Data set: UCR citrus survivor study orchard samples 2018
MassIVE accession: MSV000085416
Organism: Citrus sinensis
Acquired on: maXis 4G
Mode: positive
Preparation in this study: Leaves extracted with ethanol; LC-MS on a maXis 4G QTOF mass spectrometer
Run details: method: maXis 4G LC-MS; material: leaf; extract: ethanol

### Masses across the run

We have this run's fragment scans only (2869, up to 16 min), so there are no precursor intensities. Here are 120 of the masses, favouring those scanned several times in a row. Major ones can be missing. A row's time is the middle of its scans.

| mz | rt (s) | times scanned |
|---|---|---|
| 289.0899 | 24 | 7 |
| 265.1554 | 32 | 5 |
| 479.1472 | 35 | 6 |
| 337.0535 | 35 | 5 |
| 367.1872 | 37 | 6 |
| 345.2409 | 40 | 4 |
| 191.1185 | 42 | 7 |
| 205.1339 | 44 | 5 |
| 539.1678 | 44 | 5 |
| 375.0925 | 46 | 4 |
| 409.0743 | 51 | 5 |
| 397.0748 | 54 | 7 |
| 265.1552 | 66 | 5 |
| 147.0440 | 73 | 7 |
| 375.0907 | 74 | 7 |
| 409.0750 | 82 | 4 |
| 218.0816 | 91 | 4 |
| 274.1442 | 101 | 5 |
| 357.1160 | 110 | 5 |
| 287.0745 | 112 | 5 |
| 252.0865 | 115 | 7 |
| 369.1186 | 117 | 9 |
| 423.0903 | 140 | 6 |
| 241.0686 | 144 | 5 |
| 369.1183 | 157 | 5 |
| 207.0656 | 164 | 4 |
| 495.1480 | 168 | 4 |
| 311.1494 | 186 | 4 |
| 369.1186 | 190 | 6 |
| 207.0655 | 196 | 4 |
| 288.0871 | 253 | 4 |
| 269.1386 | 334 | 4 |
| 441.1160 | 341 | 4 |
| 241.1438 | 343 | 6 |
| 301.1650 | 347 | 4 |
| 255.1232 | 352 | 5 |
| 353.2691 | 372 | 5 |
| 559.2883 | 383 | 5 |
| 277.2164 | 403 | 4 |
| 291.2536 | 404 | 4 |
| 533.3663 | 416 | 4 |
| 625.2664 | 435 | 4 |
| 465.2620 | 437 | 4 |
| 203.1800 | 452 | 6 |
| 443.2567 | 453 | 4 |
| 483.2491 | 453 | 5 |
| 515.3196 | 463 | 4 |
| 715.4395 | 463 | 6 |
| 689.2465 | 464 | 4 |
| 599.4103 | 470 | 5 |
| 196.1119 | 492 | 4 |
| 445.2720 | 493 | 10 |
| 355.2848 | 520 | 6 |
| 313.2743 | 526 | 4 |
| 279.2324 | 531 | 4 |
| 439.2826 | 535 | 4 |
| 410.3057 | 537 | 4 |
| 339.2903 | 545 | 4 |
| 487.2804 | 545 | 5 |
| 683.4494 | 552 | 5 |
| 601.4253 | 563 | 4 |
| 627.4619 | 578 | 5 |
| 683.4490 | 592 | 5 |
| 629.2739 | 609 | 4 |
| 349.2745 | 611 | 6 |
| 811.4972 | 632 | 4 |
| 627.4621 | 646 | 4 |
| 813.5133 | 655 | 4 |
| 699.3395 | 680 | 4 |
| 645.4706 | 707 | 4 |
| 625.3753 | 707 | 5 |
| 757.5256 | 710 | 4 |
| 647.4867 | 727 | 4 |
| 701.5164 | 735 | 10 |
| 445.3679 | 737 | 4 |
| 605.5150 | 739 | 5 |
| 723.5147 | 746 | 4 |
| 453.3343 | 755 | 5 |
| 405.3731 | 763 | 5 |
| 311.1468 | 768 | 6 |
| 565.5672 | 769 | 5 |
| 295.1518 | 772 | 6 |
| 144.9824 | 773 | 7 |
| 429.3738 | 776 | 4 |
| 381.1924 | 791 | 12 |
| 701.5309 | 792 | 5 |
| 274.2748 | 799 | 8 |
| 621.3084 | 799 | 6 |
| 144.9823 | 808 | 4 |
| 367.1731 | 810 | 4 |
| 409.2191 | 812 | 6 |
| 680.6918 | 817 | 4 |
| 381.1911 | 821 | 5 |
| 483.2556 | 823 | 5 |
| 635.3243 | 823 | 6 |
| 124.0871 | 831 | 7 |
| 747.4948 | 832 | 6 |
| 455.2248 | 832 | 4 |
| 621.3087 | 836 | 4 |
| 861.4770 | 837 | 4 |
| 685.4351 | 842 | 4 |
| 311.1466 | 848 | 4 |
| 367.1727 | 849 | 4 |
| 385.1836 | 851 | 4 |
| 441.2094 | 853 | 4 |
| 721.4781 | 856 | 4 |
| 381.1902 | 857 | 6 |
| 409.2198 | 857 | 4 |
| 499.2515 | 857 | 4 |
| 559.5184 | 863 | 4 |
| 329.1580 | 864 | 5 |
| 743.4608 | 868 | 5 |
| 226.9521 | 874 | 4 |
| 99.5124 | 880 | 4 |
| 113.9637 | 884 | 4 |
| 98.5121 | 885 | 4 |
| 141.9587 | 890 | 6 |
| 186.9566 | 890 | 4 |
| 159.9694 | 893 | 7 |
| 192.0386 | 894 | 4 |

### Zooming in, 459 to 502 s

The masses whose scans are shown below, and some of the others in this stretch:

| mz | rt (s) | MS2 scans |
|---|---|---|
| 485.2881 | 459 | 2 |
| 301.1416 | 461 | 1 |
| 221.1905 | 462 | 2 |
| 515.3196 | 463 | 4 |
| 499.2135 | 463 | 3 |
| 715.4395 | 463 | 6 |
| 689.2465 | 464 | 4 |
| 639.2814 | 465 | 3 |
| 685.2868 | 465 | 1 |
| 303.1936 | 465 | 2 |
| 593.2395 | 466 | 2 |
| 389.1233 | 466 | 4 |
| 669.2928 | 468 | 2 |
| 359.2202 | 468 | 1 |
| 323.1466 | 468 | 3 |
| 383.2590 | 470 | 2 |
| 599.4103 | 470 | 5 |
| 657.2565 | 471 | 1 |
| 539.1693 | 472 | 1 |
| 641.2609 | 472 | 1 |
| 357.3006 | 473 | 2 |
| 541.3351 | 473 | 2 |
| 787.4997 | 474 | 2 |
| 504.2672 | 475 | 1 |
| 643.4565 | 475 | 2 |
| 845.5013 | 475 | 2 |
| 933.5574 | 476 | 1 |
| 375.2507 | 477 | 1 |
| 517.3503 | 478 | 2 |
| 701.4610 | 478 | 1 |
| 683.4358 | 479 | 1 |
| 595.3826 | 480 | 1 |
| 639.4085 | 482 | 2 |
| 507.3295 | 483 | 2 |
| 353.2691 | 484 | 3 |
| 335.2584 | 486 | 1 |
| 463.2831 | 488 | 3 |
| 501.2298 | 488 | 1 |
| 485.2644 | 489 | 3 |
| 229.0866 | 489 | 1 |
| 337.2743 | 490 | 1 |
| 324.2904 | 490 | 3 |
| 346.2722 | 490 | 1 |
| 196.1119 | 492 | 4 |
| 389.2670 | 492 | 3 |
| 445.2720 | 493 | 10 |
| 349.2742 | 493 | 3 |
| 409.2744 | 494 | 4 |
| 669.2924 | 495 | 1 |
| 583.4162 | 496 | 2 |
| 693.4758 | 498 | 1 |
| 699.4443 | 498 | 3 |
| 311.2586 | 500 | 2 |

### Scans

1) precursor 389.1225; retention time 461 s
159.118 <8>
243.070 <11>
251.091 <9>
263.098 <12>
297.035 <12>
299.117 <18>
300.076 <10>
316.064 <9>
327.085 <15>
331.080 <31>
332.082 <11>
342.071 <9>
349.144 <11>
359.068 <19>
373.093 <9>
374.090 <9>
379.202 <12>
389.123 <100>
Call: Tentative composition C20H21O8+. This scan alone may not settle the call.

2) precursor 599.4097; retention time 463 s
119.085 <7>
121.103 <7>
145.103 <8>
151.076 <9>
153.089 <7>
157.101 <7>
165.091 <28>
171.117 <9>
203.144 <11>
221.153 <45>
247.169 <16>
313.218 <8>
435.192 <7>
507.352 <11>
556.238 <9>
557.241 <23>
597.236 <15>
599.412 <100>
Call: Tentative composition C40H55O4+. This scan alone may not settle the call. Confidence 0.81.
Peak assignments: m/z 119.085 C9H11+; m/z 151.076 C9H11O2+; m/z 157.101 C12H13+; m/z 165.091 C10H13O2+; m/z 171.117 C13H15+; m/z 203.144 C14H19O+; m/z 221.153 C14H21O2+; m/z 247.169 C16H23O2+; m/z 313.218 C21H29O2+; m/z 599.412 precursor

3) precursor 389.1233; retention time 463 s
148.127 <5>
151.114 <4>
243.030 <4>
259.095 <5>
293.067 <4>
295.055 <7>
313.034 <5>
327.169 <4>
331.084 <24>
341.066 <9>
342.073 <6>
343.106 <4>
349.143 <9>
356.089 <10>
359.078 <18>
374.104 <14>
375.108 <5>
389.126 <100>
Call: Tentative composition C20H21O8+.

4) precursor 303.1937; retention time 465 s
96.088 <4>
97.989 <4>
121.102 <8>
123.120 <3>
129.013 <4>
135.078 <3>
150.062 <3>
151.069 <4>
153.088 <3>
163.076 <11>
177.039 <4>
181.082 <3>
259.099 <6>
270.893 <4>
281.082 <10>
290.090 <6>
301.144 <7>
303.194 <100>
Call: Tentative composition C17H28NaO3+. This scan alone may not settle the call.

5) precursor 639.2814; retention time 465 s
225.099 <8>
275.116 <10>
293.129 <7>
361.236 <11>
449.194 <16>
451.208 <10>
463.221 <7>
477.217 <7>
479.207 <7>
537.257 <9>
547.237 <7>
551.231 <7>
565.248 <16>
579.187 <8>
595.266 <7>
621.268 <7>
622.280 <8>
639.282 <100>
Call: Tentative composition C36H39N4O7+. Confidence 0.60.
Peak assignments: m/z 225.099 C11H15NO4+•; m/z 275.116 C15H17NO4+•; m/z 293.129 C18H17N2O2+; m/z 361.236 C20H31N3O3+•; m/z 449.194 C25H27N3O5+•; m/z 477.217 C31H29N2O3+; m/z 547.237 C35H33NO5+•; m/z 565.248 C35H35NO6+•; m/z 622.280 C36H38N4O6+•; m/z 639.282 precursor

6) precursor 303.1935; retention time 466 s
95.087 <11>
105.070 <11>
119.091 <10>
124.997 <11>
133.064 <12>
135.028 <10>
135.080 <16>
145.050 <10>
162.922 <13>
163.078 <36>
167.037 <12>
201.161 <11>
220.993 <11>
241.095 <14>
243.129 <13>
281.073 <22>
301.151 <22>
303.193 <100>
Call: Tentative composition C17H28NaO3+. This scan alone may not settle the call. Some main peaks are unassigned, so the spectrum may be mixed.

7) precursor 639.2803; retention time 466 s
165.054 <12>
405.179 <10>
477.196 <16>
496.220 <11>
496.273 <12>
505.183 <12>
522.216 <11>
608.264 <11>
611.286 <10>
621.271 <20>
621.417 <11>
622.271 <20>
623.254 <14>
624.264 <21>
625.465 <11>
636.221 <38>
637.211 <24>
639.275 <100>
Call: Precursor loses H2O to 621.271, CO to 611.286.

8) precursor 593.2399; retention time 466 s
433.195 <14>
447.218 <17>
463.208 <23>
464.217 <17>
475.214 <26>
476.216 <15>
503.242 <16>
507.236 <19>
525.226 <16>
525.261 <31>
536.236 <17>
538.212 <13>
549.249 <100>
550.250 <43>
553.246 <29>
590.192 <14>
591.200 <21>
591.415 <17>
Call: Precursor loses CO2 to 549.249.

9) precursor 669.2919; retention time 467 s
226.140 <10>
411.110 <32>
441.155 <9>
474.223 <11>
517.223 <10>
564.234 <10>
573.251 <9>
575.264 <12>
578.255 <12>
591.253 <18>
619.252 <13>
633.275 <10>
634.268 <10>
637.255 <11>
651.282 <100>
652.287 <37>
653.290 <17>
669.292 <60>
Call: Tentative composition C37H41N4O8+. This scan alone may not settle the call. Confidence 0.88.
Peak assignments: m/z 226.140 C7H20N3O5+; m/z 411.110 C23H15N4O4+; m/z 564.234 C30H34N3O8+; m/z 573.251 C35H33N4O4+; m/z 578.255 C36H36NO6+ (CH5N3O2 lost); m/z 651.282 C37H39N4O7+ (H2O lost); m/z 669.292 precursor

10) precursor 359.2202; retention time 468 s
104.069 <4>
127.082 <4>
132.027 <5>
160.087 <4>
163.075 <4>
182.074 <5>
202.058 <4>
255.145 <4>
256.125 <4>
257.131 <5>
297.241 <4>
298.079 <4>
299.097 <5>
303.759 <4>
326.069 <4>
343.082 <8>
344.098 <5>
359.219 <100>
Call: Tentative composition C20H32NaO4+.

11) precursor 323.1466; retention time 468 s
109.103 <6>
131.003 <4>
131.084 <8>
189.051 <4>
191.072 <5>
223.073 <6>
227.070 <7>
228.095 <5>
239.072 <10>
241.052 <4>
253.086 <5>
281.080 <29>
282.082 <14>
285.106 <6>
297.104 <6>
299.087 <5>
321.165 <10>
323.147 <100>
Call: Unknown.

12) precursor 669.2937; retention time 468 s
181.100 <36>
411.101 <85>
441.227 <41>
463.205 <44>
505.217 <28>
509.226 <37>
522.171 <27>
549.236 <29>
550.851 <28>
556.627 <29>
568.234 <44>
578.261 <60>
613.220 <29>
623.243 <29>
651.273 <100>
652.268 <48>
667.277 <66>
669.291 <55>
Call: Tentative composition C37H41N4O8+. This scan alone may not settle the call. Confidence 0.88.
Peak assignments: m/z 441.227 C26H33O6+; m/z 463.205 C35H27O+; m/z 505.217 C35H27N3O+•; m/z 522.171 C35H24NO4+; m/z 568.234 C34H34NO7+; m/z 578.261 C32H38N2O8+•; m/z 652.268 C37H38N3O8+ (NH3 lost); m/z 669.291 precursor

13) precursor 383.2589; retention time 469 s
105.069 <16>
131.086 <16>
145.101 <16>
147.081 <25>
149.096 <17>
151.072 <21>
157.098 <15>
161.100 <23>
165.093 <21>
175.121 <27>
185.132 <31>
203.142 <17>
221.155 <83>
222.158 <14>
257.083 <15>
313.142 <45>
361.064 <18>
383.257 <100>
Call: Tentative composition C25H35O3+. This scan alone may not settle the call.

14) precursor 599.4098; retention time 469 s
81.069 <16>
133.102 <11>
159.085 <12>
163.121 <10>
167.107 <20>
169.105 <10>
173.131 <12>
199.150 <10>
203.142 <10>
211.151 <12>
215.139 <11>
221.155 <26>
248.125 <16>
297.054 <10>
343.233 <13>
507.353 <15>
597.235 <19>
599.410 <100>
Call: Tentative composition C40H55O4+. This scan alone may not settle the call.

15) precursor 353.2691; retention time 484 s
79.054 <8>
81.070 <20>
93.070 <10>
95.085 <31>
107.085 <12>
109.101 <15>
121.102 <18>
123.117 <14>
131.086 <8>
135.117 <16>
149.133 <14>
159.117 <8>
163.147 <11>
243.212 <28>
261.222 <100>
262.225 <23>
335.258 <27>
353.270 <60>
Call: Likely formula C21H36O4 ([M+H]+, ion C21H37O4+). Confidence 1.00. Likely class: Fatty Acyls.
Peak assignments: m/z 79.054 C6H7+; m/z 81.070 C6H9+; m/z 93.070 C7H9+; m/z 95.085 C7H11+; m/z 107.085 C8H11+; m/z 109.101 C8H13+; m/z 121.102 C9H13+; m/z 123.117 C9H15+; m/z 131.086 C10H11+; m/z 135.117 C10H15+; m/z 149.133 C11H17+; m/z 159.117 C12H15+; m/z 163.147 C12H19+; m/z 243.212 C18H27+; m/z 261.222 C18H29O+ (C3H8O3 lost); m/z 335.258 C21H35O3+ (H2O lost); m/z 353.270 precursor

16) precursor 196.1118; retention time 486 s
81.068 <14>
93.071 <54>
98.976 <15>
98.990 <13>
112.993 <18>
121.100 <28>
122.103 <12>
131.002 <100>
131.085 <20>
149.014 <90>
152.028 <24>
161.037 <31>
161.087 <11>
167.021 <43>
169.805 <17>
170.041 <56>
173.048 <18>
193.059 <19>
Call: No confident match or formula.

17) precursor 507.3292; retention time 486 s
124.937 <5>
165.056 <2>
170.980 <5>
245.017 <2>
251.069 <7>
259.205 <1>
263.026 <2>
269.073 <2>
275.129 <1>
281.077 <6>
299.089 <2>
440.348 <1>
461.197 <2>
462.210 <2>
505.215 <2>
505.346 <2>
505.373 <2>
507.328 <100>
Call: Tentative composition C27H48NaO7+. This ion alone may not settle the call.

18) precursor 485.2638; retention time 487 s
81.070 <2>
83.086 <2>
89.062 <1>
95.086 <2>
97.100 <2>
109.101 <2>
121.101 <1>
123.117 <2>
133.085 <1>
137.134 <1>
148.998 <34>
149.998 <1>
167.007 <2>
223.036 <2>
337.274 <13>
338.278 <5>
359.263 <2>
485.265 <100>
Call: [M+Na]+ of C23H43O7P; a weak lead is CCCCCC=CCC=CCCCCCCCC(=O)OCC(O)COP(=O)(O)OCC or something close to it. Confidence 0.52. Likely class: Glycerophospholipids.
Peak assignments: m/z 81.070 C6H9+; m/z 83.086 C6H11+; m/z 95.086 C7H11+; m/z 109.101 C8H13+; m/z 121.101 C9H13+; m/z 123.117 C9H15+; m/z 148.998 C2H7NaO4P+; m/z 167.007 C2H9NaO5P+; m/z 337.274 C21H37O3+; m/z 485.265 precursor
Ranked candidates for C23H43O7P [M+Na]+: CCCCCC=CCC=CCCCCCCCC(=O)OCC(O)COP(=O)(O)OCC, p=0.35; CCCCCC=CCC=CCCCCCCCC(=O)OCC(O)COP(=O)(OC)OC (in silico), p=0.07; something else, p=0.58

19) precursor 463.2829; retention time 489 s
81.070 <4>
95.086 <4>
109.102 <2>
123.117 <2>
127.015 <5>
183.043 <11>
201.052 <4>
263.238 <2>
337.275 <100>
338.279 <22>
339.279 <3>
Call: Comes out with scan 18, and together they fit one molecule, C23H43O7P, as [M+Na]+ there and [M+H]+ here. [M+H]+ of C23H43O7P; a weak lead is CCCCCC=CCC=CCCCCCCCC(=O)OCC(O)COP(=O)(O)OCC or something close to it. Confidence 0.52. Likely class: Glycerophospholipids.
Peak assignments: m/z 127.015 C2H8O4P+; m/z 183.043 C5H12O5P+; m/z 201.052 C5H14O6P+; m/z 337.275 C21H37O3+
Ranked candidates for C23H43O7P [M+H]+: CCCCCC=CCC=CCCCCCCCC(=O)OCC(O)COP(=O)(O)OCC, p=0.41; CCCCCC=CCC=CCCCCCCCC(=O)OC(CO)COP(=O)(O)OCC (in silico), p=0.05; something else, p=0.54

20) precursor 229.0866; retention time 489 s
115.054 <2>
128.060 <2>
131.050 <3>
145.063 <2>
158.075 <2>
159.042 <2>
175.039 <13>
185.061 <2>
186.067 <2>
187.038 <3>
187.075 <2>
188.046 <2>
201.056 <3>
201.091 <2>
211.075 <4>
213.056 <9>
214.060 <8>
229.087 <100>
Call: Likely formula C14H12O3 ([M+H]+, ion C14H13O3+). Confidence 0.94.
Peak assignments: m/z 115.054 C9H7+; m/z 131.050 C9H7O+ (C5H6O2 lost); m/z 175.039 C10H7O3+ (C4H6 lost); m/z 185.061 C12H9O2+ (C2H4O lost); m/z 186.067 C12H10O2+•; m/z 187.038 C11H7O3+ (C3H6 lost); m/z 187.075 C12H11O2+ (C2H2O lost); m/z 201.056 C12H9O3+ (C2H4 lost); m/z 201.091 C13H13O2+ (CO lost); m/z 211.075 C14H11O2+ (H2O lost); m/z 213.056 C13H9O3+ (CH4 lost); m/z 229.087 precursor
Ranked candidates for C14H12O3 [M+H]+: Seselin, CC1(C)C=Cc2c(ccc3ccc(=O)oc23)O1, p=0.19; Xanthyletin, CC1(C)C=Cc2cc3ccc(=O)oc3cc2O1, p=0.11; something else, p=0.70

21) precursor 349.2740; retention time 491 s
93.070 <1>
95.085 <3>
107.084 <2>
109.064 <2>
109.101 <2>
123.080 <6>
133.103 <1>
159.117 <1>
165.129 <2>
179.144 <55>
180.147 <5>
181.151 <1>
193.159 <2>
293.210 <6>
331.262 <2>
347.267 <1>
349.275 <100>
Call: Likely formula C22H36O3 ([M+H]+, ion C22H37O3+). Confidence 0.93.
Peak assignments: m/z 95.085 C7H11+; m/z 109.101 C8H13+; m/z 123.080 C8H11O+; m/z 179.144 C12H19O+; m/z 349.275 precursor
Ranked candidates for C22H36O3 [M+H]+: 12,15-Epoxy-13,14-dimethyleicosa-10,12,14-trienoic acid, CCCCCc1oc(C=CCCCCCCCCC(=O)O)c(C)c1C, p=0.50; 10-(4-octylfuran-3-yl)dec-8-enoic acid, CCCCCCCCc1cocc1CC=CCCCCCCC(=O)O, p=0.04; something else, p=0.46

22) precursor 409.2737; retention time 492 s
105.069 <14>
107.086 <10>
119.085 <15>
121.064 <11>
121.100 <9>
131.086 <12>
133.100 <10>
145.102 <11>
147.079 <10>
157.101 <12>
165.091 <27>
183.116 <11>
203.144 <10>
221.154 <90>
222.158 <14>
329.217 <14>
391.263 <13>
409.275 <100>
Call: Composition C27H37O3+; not identified further. Confidence 0.93.
Peak assignments: m/z 105.069 C8H9+; m/z 107.086 C8H11+; m/z 119.085 C9H11+; m/z 121.064 C8H9O+; m/z 131.086 C10H11+; m/z 145.102 C11H13+; m/z 157.101 C12H13+; m/z 165.091 C10H13O2+; m/z 203.144 C14H19O+; m/z 221.154 C14H21O2+; m/z 391.263 C27H35O2+ (H2O lost); m/z 409.275 precursor

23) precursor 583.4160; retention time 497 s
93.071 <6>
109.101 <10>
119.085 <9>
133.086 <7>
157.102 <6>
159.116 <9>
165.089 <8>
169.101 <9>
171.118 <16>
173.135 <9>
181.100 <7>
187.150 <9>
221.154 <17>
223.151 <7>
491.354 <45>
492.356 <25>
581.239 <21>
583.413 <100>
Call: Tentative composition C40H55O3+. Confidence 0.69.
Peak assignments: m/z 109.101 C8H13+; m/z 119.085 C9H11+; m/z 157.102 C12H13+; m/z 169.101 C13H13+; m/z 171.118 C13H15+; m/z 221.154 C14H21O2+; m/z 491.354 C33H47O3+ (C7H8 lost); m/z 583.413 precursor
Ranked candidates for C40H56O4 [M+H-H2O]+: violaxanthin, CC(C=CC=C(C)C=CC12OC1(C)CC(O)CC2(C)C)=CC=CC=C(C)C=CC=C(C)C=CC12OC1(C)CC(O)CC2(C)C, p=0.32; 9'-cis-neoxanthin, CC(C=C=C1C(C)(C)CC(O)CC1(C)O)=CC=CC(C)=CC=CC=C(C)C=CC=C(C)C=CC12OC1(C)CC(O)CC2(C)C, p=0.05; something else, p=0.63

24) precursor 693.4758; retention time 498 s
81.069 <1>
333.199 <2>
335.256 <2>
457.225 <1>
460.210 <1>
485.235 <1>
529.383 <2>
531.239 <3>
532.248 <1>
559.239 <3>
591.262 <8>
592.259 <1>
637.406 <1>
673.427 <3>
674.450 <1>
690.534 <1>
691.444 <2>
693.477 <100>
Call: Tentative composition C34H70NaO12+. This ion alone may not settle the call.

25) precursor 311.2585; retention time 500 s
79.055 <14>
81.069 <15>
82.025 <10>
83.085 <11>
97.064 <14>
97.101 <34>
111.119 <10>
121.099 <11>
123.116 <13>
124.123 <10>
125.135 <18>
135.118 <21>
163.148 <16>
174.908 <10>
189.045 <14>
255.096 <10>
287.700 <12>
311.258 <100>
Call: Composition C19H35O3+; not identified further.

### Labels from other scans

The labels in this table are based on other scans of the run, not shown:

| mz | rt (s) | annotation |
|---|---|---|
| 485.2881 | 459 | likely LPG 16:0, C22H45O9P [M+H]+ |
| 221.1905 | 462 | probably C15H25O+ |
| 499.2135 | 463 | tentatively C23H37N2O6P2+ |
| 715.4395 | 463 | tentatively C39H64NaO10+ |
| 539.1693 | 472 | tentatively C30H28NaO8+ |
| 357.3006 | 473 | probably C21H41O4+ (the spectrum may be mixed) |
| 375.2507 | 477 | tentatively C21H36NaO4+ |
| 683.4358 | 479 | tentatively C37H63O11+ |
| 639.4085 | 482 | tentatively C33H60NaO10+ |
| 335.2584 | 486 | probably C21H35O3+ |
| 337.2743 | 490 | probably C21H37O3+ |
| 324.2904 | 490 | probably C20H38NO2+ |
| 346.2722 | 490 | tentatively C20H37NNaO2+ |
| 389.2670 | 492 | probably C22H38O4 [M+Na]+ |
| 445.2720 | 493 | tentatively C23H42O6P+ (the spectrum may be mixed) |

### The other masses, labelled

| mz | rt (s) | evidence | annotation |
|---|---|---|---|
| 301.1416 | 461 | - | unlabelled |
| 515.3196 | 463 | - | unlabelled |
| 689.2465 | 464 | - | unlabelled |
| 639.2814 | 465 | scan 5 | tentatively C36H39N4O7+ |
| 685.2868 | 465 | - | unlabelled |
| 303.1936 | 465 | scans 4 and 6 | tentatively C17H28NaO3+ |
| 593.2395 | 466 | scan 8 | unlabelled |
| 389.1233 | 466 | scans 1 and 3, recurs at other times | tentatively C20H21O8+ (perhaps background, or a peak's tail) |
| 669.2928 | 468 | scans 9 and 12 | tentatively C37H41N4O8+ |
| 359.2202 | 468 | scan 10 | tentatively C20H32NaO4+ |
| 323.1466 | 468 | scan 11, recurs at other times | unlabelled (perhaps background, or a peak's tail) |
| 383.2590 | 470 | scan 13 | tentatively C25H35O3+ |
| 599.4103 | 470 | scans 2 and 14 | tentatively C40H55O4+ |
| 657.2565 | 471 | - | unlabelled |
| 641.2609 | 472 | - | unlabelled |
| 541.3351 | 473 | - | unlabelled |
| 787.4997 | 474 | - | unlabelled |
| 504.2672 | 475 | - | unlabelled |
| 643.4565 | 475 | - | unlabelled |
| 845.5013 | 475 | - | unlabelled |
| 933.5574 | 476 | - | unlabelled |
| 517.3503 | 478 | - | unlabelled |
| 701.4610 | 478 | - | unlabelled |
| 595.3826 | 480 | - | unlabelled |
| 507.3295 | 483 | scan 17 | tentatively C27H48NaO7+ |
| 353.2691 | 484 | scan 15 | probably C21H36O4 [M+H]+ |
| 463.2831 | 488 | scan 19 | tentatively CCCCCC=CCC=CCCCCCCCC(=O)OCC(O)COP(=O)(O)OCC or an isomer, C23H43O7P [M+H]+ |
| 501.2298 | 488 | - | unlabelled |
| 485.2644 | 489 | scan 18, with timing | probably [M+Na]+ of the molecule that gives 463.2831 (tentatively CCCCCC=CCC=CCCCCCCCC(=O)OCC(O)COP(=O)(O)OCC or an isomer) |
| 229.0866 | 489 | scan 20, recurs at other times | probably C14H12O3 [M+H]+ (perhaps background, or a peak's tail) |
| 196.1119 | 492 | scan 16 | unlabelled |
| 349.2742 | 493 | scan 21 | probably C22H36O3 [M+H]+ |
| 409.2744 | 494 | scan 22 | C27H37O3+ |
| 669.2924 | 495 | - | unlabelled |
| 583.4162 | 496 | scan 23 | tentatively C40H55O3+ |
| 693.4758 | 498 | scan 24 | tentatively C34H70NaO12+ |
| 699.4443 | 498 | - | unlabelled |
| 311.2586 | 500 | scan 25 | probably C19H35O3+ |

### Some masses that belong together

- At 488 s, 2 masses probably come from one molecule, tentatively CCCCCC=CCC=CCCCCCCCC(=O)OCC(O)COP(=O)(O)OCC or an isomer (C23H43O7P): 463.2831 [M+H]+ and 485.2644 [M+Na]+.